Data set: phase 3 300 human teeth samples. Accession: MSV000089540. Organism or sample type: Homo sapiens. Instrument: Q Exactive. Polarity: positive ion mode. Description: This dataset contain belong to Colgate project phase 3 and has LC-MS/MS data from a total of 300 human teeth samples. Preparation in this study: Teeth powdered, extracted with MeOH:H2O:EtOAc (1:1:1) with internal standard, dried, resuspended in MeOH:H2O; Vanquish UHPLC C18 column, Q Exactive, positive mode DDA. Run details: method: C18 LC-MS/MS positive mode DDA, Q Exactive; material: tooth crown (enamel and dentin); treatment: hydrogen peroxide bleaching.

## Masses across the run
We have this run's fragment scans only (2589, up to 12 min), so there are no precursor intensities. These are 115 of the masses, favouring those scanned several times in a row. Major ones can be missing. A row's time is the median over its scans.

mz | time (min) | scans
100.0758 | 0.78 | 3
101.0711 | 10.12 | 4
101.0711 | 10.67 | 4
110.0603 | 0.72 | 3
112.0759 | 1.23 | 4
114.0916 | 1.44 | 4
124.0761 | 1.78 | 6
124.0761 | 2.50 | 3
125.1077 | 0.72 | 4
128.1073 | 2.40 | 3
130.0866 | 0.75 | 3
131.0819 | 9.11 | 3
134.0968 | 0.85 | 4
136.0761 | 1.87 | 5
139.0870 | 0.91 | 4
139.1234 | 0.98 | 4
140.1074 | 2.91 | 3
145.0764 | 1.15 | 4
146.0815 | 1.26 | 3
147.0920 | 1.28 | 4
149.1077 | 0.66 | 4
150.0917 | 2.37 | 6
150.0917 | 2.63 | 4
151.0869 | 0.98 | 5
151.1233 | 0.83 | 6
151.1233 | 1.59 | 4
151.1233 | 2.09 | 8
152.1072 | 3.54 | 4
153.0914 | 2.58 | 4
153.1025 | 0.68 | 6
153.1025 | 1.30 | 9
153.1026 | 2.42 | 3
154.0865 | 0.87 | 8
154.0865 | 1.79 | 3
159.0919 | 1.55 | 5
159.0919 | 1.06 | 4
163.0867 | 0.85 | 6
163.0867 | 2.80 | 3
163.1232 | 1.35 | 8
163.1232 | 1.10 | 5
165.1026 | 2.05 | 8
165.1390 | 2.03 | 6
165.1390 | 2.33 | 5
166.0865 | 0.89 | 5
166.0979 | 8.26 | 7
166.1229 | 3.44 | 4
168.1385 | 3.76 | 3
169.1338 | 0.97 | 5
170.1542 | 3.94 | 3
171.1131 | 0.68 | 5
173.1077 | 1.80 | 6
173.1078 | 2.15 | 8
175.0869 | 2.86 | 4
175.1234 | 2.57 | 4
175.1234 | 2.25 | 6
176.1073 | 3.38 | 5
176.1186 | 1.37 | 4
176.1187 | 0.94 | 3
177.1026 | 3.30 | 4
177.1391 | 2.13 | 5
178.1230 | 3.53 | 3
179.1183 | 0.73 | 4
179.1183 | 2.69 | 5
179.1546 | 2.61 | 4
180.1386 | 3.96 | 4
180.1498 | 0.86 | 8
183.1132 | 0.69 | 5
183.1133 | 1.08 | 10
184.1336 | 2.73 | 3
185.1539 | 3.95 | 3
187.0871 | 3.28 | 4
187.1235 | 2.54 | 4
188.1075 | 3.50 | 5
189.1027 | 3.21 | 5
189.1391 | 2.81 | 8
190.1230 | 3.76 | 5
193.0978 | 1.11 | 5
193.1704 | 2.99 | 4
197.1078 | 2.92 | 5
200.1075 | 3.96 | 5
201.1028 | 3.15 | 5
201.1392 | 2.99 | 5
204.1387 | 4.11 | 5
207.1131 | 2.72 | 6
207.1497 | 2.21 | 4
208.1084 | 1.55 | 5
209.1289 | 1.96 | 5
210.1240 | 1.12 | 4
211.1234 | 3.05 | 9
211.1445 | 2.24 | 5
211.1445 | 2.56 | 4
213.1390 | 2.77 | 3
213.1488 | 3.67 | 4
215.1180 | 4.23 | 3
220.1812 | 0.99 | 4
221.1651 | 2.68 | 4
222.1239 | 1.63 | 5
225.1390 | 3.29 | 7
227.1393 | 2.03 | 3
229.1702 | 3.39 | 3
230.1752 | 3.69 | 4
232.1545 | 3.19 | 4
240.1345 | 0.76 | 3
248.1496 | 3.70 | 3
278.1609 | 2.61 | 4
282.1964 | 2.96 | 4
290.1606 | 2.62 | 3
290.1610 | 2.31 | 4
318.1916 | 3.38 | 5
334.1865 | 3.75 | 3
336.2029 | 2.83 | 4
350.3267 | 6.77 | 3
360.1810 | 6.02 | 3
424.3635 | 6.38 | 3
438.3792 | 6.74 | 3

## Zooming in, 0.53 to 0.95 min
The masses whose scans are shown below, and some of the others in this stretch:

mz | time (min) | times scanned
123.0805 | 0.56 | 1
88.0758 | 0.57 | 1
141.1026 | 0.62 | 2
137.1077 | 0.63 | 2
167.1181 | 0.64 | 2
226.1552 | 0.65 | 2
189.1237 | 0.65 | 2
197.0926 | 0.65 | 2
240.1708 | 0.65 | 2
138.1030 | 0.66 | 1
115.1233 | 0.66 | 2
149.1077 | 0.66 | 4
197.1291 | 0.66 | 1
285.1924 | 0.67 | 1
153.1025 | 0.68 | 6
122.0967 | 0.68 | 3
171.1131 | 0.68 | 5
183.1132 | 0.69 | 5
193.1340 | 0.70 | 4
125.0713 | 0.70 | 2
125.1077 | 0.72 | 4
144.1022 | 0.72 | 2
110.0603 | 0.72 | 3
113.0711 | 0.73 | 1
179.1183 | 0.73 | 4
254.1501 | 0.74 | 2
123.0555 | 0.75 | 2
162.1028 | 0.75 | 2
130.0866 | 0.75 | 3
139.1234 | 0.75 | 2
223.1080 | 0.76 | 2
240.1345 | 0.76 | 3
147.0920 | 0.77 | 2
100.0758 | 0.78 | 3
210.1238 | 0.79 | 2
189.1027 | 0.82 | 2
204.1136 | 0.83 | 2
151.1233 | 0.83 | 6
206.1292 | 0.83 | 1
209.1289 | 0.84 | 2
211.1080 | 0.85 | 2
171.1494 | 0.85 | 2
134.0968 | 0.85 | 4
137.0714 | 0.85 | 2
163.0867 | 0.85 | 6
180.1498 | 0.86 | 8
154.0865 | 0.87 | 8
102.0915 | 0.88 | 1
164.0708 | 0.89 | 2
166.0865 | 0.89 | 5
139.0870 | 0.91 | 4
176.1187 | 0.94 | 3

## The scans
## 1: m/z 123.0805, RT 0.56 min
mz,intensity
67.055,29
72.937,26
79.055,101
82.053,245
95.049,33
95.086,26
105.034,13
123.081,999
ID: The ion is C8H11O+. A better scan would help confirm this.

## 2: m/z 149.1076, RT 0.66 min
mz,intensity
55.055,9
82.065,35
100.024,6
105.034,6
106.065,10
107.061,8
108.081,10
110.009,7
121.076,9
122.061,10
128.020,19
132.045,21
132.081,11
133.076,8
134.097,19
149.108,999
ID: The ion is C9H13N2+. Confidence 0.95.
Assigned peaks:
  149.108 C9H13N2+ (precursor)
  133.076 C8H9N2+ (CH4 lost)
  132.081 C9H10N+ (NH3 lost)
  121.076 C7H9N2+ (C2H4 lost)
  108.081 C7H10N+ (C2H3N lost)
  107.061 C6H7N2+ (C3H6 lost)
  106.065 C7H8N+ (C2H5N lost)
  82.065 C5H8N+ (C4H5N lost)
  55.055 C4H7+ (C5H6N2 lost)

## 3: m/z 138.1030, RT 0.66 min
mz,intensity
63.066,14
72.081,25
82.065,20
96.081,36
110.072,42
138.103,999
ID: C7H12N3+; most likely C7H11N3 as [M+H]+. No structure assigned. Confidence 0.90.
Structure candidates, most likely first:
  4,5,6,7-tetrahydro-1H-benzimidazol-2-amine, Nc1nc2c([nH]1)CCCC2 as [M+H]+ (0.18)
  2,3,4,7,8,9-hexahydropyrimido[1,2-a]pyrimidin-5-ium, C1=[N+]2CCCN=C2NCC1 as [M]+ (0.04)
  not listed (0.78)
Assigned peaks:
  138.103 C7H12N3+ (precursor)
  110.072 C5H8N3+ (C2H4 lost)
  96.081 C6H10N+ (CH2N2 lost)
  82.065 C5H8N+ (C2H4N2 lost)
  72.081 C4H10N+ (C3H2N2 lost)

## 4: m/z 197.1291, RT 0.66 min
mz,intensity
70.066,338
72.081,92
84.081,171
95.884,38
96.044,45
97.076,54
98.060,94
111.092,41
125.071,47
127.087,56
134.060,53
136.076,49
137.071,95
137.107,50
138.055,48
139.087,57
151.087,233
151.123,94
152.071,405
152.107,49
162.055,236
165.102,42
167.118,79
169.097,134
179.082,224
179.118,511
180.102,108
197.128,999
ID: The ion is C10H17N2O2+. Confidence 0.97.
Assigned peaks:
  197.128 C10H17N2O2+ (precursor)
  180.102 C10H14NO2+ (NH3 lost)
  179.118 C10H15N2O+ (H2O lost)
  169.097 C8H13N2O2+ (C2H4 lost)
  167.118 C9H15N2O+ (CH2O lost)
  165.102 C9H13N2O+ (CH4O lost)
  152.107 C9H14NO+ (CH3NO lost)
  152.071 C8H10NO2+ (C2H7N lost)
  151.123 C9H15N2+ (CH2O2 lost)
  151.087 C8H11N2O+ (C2H6O lost)
  139.087 C7H11N2O+ (C3H6O lost)
  138.055 C7H8NO2+ (C3H9N lost)
  137.107 C8H13N2+ (C2H4O2 lost)
  137.071 C7H9N2O+ (C3H8O lost)
  136.076 C8H10NO+ (C2H7NO lost)
  134.060 C8H8NO+
  127.087 C6H11N2O+ (C4H6O lost)
  125.071 C6H9N2O+ (C4H8O lost)
  111.092 C6H11N2+ (C4H6O2 lost)
  98.060 C5H8NO+ (C5H9NO lost)
  97.076 C5H9N2+
  96.044 C5H6NO+
  84.081 C5H10N+
  72.081 C4H10N+
  70.066 C4H8N+

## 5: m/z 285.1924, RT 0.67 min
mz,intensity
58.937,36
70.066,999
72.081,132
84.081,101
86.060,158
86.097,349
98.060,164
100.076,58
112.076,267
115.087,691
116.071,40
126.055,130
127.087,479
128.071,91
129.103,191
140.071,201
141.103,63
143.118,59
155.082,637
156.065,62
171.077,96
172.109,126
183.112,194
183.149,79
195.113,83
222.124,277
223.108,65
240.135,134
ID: C13H25N4O3+; most likely C13H24N4O3 as [M+H]+. No structure assigned. Confidence 0.90.
Assigned peaks:
  240.135 C11H18N3O3+ (C2H7N lost)
  222.124 C11H16N3O2+
  195.113 C10H15N2O2+ (C3H10N2O lost)
  183.149 C10H19N2O+
  183.112 C9H15N2O2+
  172.109 C7H14N3O2+
  171.077 C7H11N2O3+
  156.065 C7H10NO3+
  155.082 C7H11N2O2+
  143.118 C7H15N2O+
  141.103 C7H13N2O+
  140.071 C7H10NO2+
  129.103 C6H13N2O+
  128.071 C6H10NO2+
  127.087 C6H11N2O+
  126.055 C6H8NO2+
  116.071 C5H10NO2+
  115.087 C5H11N2O+
  112.076 C6H10NO+
  100.076 C5H10NO+
  98.060 C5H8NO+
  86.097 C5H12N+
  86.060 C4H8NO+
  84.081 C5H10N+
  72.081 C4H10N+
  70.066 C4H8N+

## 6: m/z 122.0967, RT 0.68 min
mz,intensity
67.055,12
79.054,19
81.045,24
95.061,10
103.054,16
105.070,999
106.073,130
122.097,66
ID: The ion is C8H12N+. Confidence 1.00. Class: Benzene and substituted derivatives.
Assigned peaks:
  122.097 C8H12N+ (precursor)
  105.070 C8H9+ (NH3 lost)

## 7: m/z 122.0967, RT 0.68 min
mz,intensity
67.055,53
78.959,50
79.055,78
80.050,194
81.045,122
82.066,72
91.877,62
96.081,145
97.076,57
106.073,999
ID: C8H12N+; most likely C8H11N as [M+H]+. No structure assigned. Much of the strong signal is not assigned to this ion.

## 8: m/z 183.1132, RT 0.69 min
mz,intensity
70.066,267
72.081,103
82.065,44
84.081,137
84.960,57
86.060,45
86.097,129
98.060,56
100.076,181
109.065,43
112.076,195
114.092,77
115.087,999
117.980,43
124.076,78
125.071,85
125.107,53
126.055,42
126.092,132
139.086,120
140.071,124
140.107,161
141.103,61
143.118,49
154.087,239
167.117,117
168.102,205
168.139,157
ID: Best ion formula, uncertain: C9H15N2O2+. Confidence 0.76.
Assigned peaks:
  154.087 C8H12NO2+ (CH3N lost)
  141.103 C7H13N2O+ (C2H2O lost)
  140.107 C8H14NO+ (HNCO lost)
  140.071 C7H10NO2+ (C2H5N lost)
  139.086 C7H11N2O+ (C2H4O lost)
  126.092 C7H12NO+ (C2H3NO lost)
  126.055 C6H8NO2+ (C3H7N lost)
  125.107 C7H13N2+ (C2H2O2 lost)
  125.071 C6H9N2O+ (C3H6O lost)
  124.076 C7H10NO+ (C2H5NO lost)
  115.087 C5H11N2O+ (C4H4O lost)
  114.092 C6H12NO+ (C3H3NO lost)
  112.076 C6H10NO+ (C3H5NO lost)
  109.065 C7H9O+ (C2H6N2O lost)
  100.076 C5H10NO+ (C4H5NO lost)
  98.060 C5H8NO+ (C4H7NO lost)
  86.097 C5H12N+ (C4H3NO2 lost)
  86.060 C4H8NO+ (C5H7NO lost)
  84.081 C5H10N+ (C4H5NO2 lost)
  82.065 C5H8N+
  72.081 C4H10N+
  70.066 C4H8N+

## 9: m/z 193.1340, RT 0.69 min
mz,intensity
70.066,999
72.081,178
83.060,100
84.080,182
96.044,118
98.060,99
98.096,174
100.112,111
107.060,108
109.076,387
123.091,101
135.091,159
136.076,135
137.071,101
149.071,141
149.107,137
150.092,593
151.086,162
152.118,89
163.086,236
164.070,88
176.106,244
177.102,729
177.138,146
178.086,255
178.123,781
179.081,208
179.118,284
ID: Best ion formula, uncertain: C11H17N2O+. Confidence 0.88.
Assigned peaks:
  179.118 C10H15N2O+ (CH2 lost)
  177.102 C10H13N2O+ (CH4 lost)
  163.086 C9H11N2O+ (C2H6 lost)
  151.086 C8H11N2O+ (C3H6 lost)
  150.092 C9H12NO+ (C2H5N lost)
  149.107 C9H13N2+ (C2H4O lost)
  149.071 C8H9N2O+ (C3H8 lost)
  137.071 C7H9N2O+ (C4H8 lost)
  136.076 C8H10NO+ (C3H7N lost)
  135.091 C8H11N2+ (C3H6O lost)
  123.091 C7H11N2+ (C4H6O lost)
  109.076 C6H9N2+ (C5H8O lost)
  107.060 C6H7N2+ (C5H10O lost)
  100.112 C6H14N+ (C5H3NO lost)
  98.096 C6H12N+ (C5H5NO lost)
  98.060 C5H8NO+ (C6H9N lost)
  96.044 C5H6NO+ (C6H11N lost)
  84.080 C5H10N+
  83.060 C4H7N2+
  72.081 C4H10N+
  70.066 C4H8N+

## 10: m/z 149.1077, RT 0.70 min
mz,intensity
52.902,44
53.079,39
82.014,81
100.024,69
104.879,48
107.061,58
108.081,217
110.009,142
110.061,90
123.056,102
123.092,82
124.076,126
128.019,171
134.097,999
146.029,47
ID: The ion is C9H13N2+.

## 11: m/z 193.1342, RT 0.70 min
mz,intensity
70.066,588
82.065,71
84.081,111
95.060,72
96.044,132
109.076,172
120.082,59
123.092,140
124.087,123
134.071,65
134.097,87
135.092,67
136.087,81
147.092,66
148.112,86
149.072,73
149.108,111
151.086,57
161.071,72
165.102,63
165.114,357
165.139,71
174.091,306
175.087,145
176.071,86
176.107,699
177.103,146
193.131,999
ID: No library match. Formula: undetermined. Neutral losses: NH3 to 176.107, CO to 165.139, CH3NO to 148.112. Fragments with one fitting formula: 165.139 C10H17N2+, 165.114 C8H13N4+, 165.102 C9H13N2O+, 149.108 C9H13N2+, 148.112 C10H14N+, 147.092 C9H11N2+, 136.087 C7H10N3+, 135.092 C8H11N2+, 134.097 C9H12N+, 124.087 C6H10N3+, 123.092 C7H11N2+, 120.082 C8H10N+, 109.076 C6H9N2+, 96.044 C5H6NO+, 95.060 C5H7N2+, 84.081 C5H10N+, 82.065 C5H8N+, 70.066 C4H8N+. Commonly read as 84.081 (lysine or pipecolate immonium), 70.066 (proline immonium), though other structures fit.

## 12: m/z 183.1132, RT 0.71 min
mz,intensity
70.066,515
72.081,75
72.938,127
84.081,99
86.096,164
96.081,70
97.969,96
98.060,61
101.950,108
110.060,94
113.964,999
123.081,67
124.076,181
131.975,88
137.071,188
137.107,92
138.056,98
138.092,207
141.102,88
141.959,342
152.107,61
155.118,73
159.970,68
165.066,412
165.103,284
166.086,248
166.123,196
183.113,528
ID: Best ion formula, uncertain: C9H15N2O2+. A better scan would help confirm this.

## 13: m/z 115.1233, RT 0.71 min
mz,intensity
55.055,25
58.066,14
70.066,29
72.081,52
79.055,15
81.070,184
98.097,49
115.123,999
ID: C6H15N2+; most likely C6H14N2 as [M+H]+. No structure assigned.

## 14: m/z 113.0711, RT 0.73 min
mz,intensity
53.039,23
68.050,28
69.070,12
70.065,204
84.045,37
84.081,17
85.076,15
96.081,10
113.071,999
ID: C5H9N2O+; most likely C5H8N2O as [M+H]+. No structure assigned. Confidence 0.90.
Structure candidates for C5H8N2O [M+H]+, most likely first:
  4-methyl-5,6-dihydro-1H-pyrimidin-2-one, CC1=NC(=O)NCC1 (0.12)
  not listed (0.88)
Assigned peaks:
  113.071 C5H9N2O+ (precursor)
  85.076 C4H9N2+ (CO lost)
  84.045 C4H6NO+ (CH3N lost)
  70.065 C4H8N+ (HNCO lost)
  68.050 C4H6N+ (CH3NO lost)
  53.039 C4H5+ (CH4N2O lost)

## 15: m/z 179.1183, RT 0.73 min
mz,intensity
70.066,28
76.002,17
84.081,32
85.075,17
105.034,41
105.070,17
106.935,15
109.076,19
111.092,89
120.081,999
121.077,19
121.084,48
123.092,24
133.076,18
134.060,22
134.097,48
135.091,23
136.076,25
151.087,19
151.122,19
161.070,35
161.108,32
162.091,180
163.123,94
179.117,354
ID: The ion is C10H15N2O+. Possibly formed in the source. Confidence 1.00.
Assigned peaks:
  179.117 C10H15N2O+ (precursor)
  162.091 C10H12NO+ (NH3 lost)
  134.097 C9H12N+ (CH3NO lost)
  120.081 C8H10N+ (C2H5NO lost)
  111.092 C6H11N2+ (C4H4O lost)
  105.034 C7H5O+ (C3H10N2 lost)

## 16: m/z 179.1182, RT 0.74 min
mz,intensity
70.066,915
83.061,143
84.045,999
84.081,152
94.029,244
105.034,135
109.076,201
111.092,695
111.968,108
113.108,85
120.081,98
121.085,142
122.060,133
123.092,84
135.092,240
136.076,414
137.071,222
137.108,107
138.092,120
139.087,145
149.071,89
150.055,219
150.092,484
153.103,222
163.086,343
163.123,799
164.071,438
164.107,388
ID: The ion is C10H15N2O+. Possibly formed in the source. Confidence 0.94.
Assigned peaks:
  163.086 C9H11N2O+ (CH4 lost)
  153.103 C8H13N2O+ (C2H2 lost)
  150.092 C9H12NO+ (CH3N lost)
  149.071 C8H9N2O+ (C2H6 lost)
  139.087 C7H11N2O+ (C3H4 lost)
  138.092 C8H12NO+ (C2H3N lost)
  137.108 C8H13N2+ (C2H2O lost)
  137.071 C7H9N2O+ (C3H6 lost)
  136.076 C8H10NO+ (C2H5N lost)
  135.092 C8H11N2+ (C2H4O lost)
  123.092 C7H11N2+ (C3H4O lost)
  122.060 C7H8NO+ (C3H7N lost)
  120.081 C8H10N+ (C2H5NO lost)
  113.108 C6H13N2+ (C4H2O lost)
  111.092 C6H11N2+ (C4H4O lost)
  109.076 C6H9N2+ (C4H6O lost)
  105.034 C7H5O+ (C3H10N2 lost)
  94.029 C5H4NO+ (C5H11N lost)
  84.081 C5H10N+ (C5H5NO lost)
  84.045 C4H6NO+ (C6H9N lost)
  83.061 C4H7N2+ (C6H8O lost)
  70.066 C4H8N+

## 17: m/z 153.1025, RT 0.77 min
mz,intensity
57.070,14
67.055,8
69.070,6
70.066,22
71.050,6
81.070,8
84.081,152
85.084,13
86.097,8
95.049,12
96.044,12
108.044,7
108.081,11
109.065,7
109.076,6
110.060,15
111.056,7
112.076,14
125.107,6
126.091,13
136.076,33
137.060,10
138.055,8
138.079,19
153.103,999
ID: The ion is C8H13N2O+. Confidence 1.00.
Assigned peaks:
  153.103 C8H13N2O+ (precursor)
  138.079 C7H10N2O+•
  136.076 C8H10NO+ (NH3 lost)
  126.091 C7H12NO+ (HCN lost)
  112.076 C6H10NO+ (C2H3N lost)
  111.056 C5H7N2O+ (C3H6 lost)
  110.060 C6H8NO+ (C2H5N lost)
  109.076 C6H9N2+ (C2H4O lost)
  109.065 C7H9O+ (CH4N2 lost)
  108.081 C7H10N+ (CH3NO lost)
  108.044 C6H6NO+ (C2H7N lost)
  96.044 C5H6NO+ (C3H7N lost)
  95.049 C6H7O+ (C2H6N2 lost)
  86.097 C5H12N+ (C3HNO lost)
  84.081 C5H10N+ (C3H3NO lost)
  81.070 C6H9+ (C2H4N2O lost)
  70.066 C4H8N+ (C4H5NO lost)
  67.055 C5H7+ (C3H6N2O lost)
  57.070 C4H9+ (C4H4N2O lost)

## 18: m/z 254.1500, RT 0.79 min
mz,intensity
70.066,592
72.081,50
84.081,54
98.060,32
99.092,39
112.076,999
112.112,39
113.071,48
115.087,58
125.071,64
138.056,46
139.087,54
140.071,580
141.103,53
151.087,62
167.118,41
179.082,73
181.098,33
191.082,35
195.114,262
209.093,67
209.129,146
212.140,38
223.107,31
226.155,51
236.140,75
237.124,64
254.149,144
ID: C12H20N3O3+; most likely C12H19N3O3 as [M+H]+. No structure assigned. Confidence 0.89. Class: Carboxylic acids and derivatives.
Structure candidates for C12H19N3O3 [M+H]+, most likely first:
  CC(=O)N1CCCC1C(=O)N1CCCC1C(N)=O (0.49)
  CC=C(NC(=O)C1CCCN1C(C)=O)C(=O)NC (0.03)
  not listed (0.48)
Assigned peaks:
  254.149 C12H20N3O3+ (precursor)
  237.124 C12H17N2O3+ (NH3 lost)
  236.140 C12H18N3O2+ (H2O lost)
  226.155 C11H20N3O2+ (CO lost)
  209.129 C11H17N2O2+ (CH3NO lost)
  209.093 C10H13N2O3+ (C2H7N lost)
  195.114 C10H15N2O2+ (C2H5NO lost)
  179.082 C9H11N2O2+ (C3H9NO lost)
  167.118 C9H15N2O+ (C3H5NO2 lost)
  151.087 C8H11N2O+
  141.103 C7H13N2O+
  140.071 C7H10NO2+
  139.087 C7H11N2O+
  138.056 C7H8NO2+
  125.071 C6H9N2O+
  115.087 C5H11N2O+
  113.071 C5H9N2O+
  112.076 C6H10NO+
  84.081 C5H10N+
  72.081 C4H10N+
  70.066 C4H8N+

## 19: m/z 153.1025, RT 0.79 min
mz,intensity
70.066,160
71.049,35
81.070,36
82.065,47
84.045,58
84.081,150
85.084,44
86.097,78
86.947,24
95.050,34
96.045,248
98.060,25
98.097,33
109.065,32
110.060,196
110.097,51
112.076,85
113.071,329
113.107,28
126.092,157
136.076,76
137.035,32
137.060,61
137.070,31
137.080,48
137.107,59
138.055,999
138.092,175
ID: The ion is C8H13N2O+. Confidence 0.95.
Assigned peaks:
  136.076 C8H10NO+ (NH3 lost)
  126.092 C7H12NO+ (HCN lost)
  113.071 C5H9N2O+ (C3H4 lost)
  112.076 C6H10NO+ (C2H3N lost)
  110.097 C7H12N+ (HNCO lost)
  110.060 C6H8NO+ (C2H5N lost)
  96.045 C5H6NO+ (C3H7N lost)
  86.097 C5H12N+ (C3HNO lost)
  84.081 C5H10N+ (C3H3NO lost)
  84.045 C4H6NO+ (C4H7N lost)
  82.065 C5H8N+ (C3H5NO lost)
  70.066 C4H8N+ (C4H5NO lost)

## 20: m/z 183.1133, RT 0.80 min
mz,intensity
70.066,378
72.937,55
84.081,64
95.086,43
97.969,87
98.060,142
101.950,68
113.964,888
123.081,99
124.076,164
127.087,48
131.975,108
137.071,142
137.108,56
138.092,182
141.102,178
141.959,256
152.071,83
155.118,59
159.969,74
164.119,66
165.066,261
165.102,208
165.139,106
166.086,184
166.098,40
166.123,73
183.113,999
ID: Best ion formula, uncertain: C9H15N2O2+. A better scan would help confirm this. Confidence 0.80.
Assigned peaks:
  183.113 C9H15N2O2+ (precursor)
  166.086 C9H12NO2+ (NH3 lost)
  165.102 C9H13N2O+ (H2O lost)
  155.118 C8H15N2O+ (CO lost)
  152.071 C8H10NO2+ (CH5N lost)
  141.102 C7H13N2O+ (C2H2O lost)
  138.092 C8H12NO+ (CH3NO lost)
  137.108 C8H13N2+ (CH2O2 lost)
  137.071 C7H9N2O+ (C2H6O lost)
  127.087 C6H11N2O+ (C3H4O lost)
  124.076 C7H10NO+ (C2H5NO lost)
  123.081 C8H11O+ (CH4N2O lost)
  98.060 C5H8NO+ (C4H7NO lost)
  95.086 C7H11+ (C2H4N2O2 lost)
  84.081 C5H10N+ (C4H5NO2 lost)
  70.066 C4H8N+

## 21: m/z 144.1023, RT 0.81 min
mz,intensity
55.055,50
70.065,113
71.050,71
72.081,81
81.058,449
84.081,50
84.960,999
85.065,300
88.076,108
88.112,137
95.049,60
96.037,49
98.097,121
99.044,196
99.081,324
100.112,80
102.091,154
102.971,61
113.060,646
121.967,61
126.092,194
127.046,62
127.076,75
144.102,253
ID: The ion is C7H14NO2+. Confidence 0.97.
Assigned peaks:
  144.102 C7H14NO2+ (precursor)
  127.076 C7H11O2+ (NH3 lost)
  126.092 C7H12NO+ (H2O lost)
  113.060 C6H9O2+ (CH5N lost)
  102.091 C5H12NO+ (C2H2O lost)
  100.112 C6H14N+ (CO2 lost)
  99.081 C6H11O+ (CH3NO lost)
  99.044 C5H7O2+ (C2H7N lost)
  98.097 C6H12N+ (CH2O2 lost)
  95.049 C6H7O+
  88.112 C5H14N+ (C2O2 lost)
  88.076 C4H10NO+ (C3H4O lost)
  85.065 C5H9O+ (C2H5NO lost)
  84.081 C5H10N+ (C2H4O2 lost)
  72.081 C4H10N+ (C3H4O2 lost)
  71.050 C4H7O+ (C3H7NO lost)
  70.065 C4H8N+ (C3H6O2 lost)
  55.055 C4H7+ (C3H7NO2 lost)

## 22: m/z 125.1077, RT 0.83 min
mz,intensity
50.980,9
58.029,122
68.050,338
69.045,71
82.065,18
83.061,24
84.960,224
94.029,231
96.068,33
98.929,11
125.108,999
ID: Best ion formula, uncertain: C7H13N2+. A better scan would help confirm this.

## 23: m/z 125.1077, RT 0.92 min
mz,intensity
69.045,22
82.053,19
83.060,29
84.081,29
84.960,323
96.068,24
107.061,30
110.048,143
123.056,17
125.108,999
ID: Best ion formula, uncertain: C7H13N2+. A better scan would help confirm this.

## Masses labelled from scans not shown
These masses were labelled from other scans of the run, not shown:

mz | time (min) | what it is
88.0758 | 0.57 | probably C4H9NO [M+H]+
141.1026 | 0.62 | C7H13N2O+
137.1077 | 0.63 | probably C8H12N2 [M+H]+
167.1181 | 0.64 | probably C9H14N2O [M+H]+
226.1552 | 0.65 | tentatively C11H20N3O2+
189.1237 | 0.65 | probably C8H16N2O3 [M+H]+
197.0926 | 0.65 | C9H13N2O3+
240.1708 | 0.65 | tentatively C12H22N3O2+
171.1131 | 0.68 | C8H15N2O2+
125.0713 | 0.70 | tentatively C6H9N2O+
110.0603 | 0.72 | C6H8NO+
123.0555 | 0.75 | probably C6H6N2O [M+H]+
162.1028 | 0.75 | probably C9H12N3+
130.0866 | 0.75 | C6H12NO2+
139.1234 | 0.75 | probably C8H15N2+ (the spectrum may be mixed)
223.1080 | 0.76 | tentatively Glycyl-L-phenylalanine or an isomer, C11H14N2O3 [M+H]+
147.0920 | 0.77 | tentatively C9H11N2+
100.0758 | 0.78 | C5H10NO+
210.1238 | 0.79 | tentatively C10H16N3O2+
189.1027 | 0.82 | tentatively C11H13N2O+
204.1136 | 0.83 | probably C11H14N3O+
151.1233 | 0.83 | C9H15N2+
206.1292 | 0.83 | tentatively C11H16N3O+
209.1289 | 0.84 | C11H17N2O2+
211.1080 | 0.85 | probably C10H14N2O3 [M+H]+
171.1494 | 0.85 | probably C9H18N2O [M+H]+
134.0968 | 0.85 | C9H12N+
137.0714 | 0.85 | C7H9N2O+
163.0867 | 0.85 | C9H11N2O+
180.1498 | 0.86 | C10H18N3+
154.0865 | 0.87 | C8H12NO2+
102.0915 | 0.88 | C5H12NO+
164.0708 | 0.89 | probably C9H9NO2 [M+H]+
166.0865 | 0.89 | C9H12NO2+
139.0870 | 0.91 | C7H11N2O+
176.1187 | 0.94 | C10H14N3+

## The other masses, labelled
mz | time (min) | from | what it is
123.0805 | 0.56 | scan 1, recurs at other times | probably C8H11O+ (perhaps background, or a peak's tail)
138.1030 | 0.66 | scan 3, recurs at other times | probably C7H11N3 [M+H]+ (perhaps background, or a peak's tail)
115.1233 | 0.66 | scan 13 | probably C6H14N2 [M+H]+
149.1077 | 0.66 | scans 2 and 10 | C9H13N2+
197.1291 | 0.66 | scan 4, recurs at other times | C10H17N2O2+ (perhaps background, or a peak's tail)
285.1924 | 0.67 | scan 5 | probably C13H24N4O3 [M+H]+
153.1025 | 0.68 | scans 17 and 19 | C8H13N2O+
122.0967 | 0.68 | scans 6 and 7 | probably C8H11N [M+H]+ (the spectrum may be mixed)
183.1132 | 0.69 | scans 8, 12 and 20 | tentatively C9H15N2O2+
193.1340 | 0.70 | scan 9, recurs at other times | tentatively C11H17N2O+ (perhaps background, or a peak's tail)
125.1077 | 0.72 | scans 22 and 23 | tentatively C7H13N2+
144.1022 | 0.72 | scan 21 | C7H14NO2+
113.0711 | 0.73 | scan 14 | probably C5H8N2O [M+H]+
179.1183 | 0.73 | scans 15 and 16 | C10H15N2O+
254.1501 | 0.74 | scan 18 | probably C12H19N3O3 [M+H]+
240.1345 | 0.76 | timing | probably [M+NH4]+ of the molecule that gives 223.1080 (tentatively Glycyl-L-phenylalanine or an isomer)

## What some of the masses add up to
- At 0.76 min, 2 masses probably come from one molecule, tentatively Glycyl-L-phenylalanine or an isomer (C11H14N2O3): 223.1080 [M+H]+ and 240.1345 [M+NH4]+.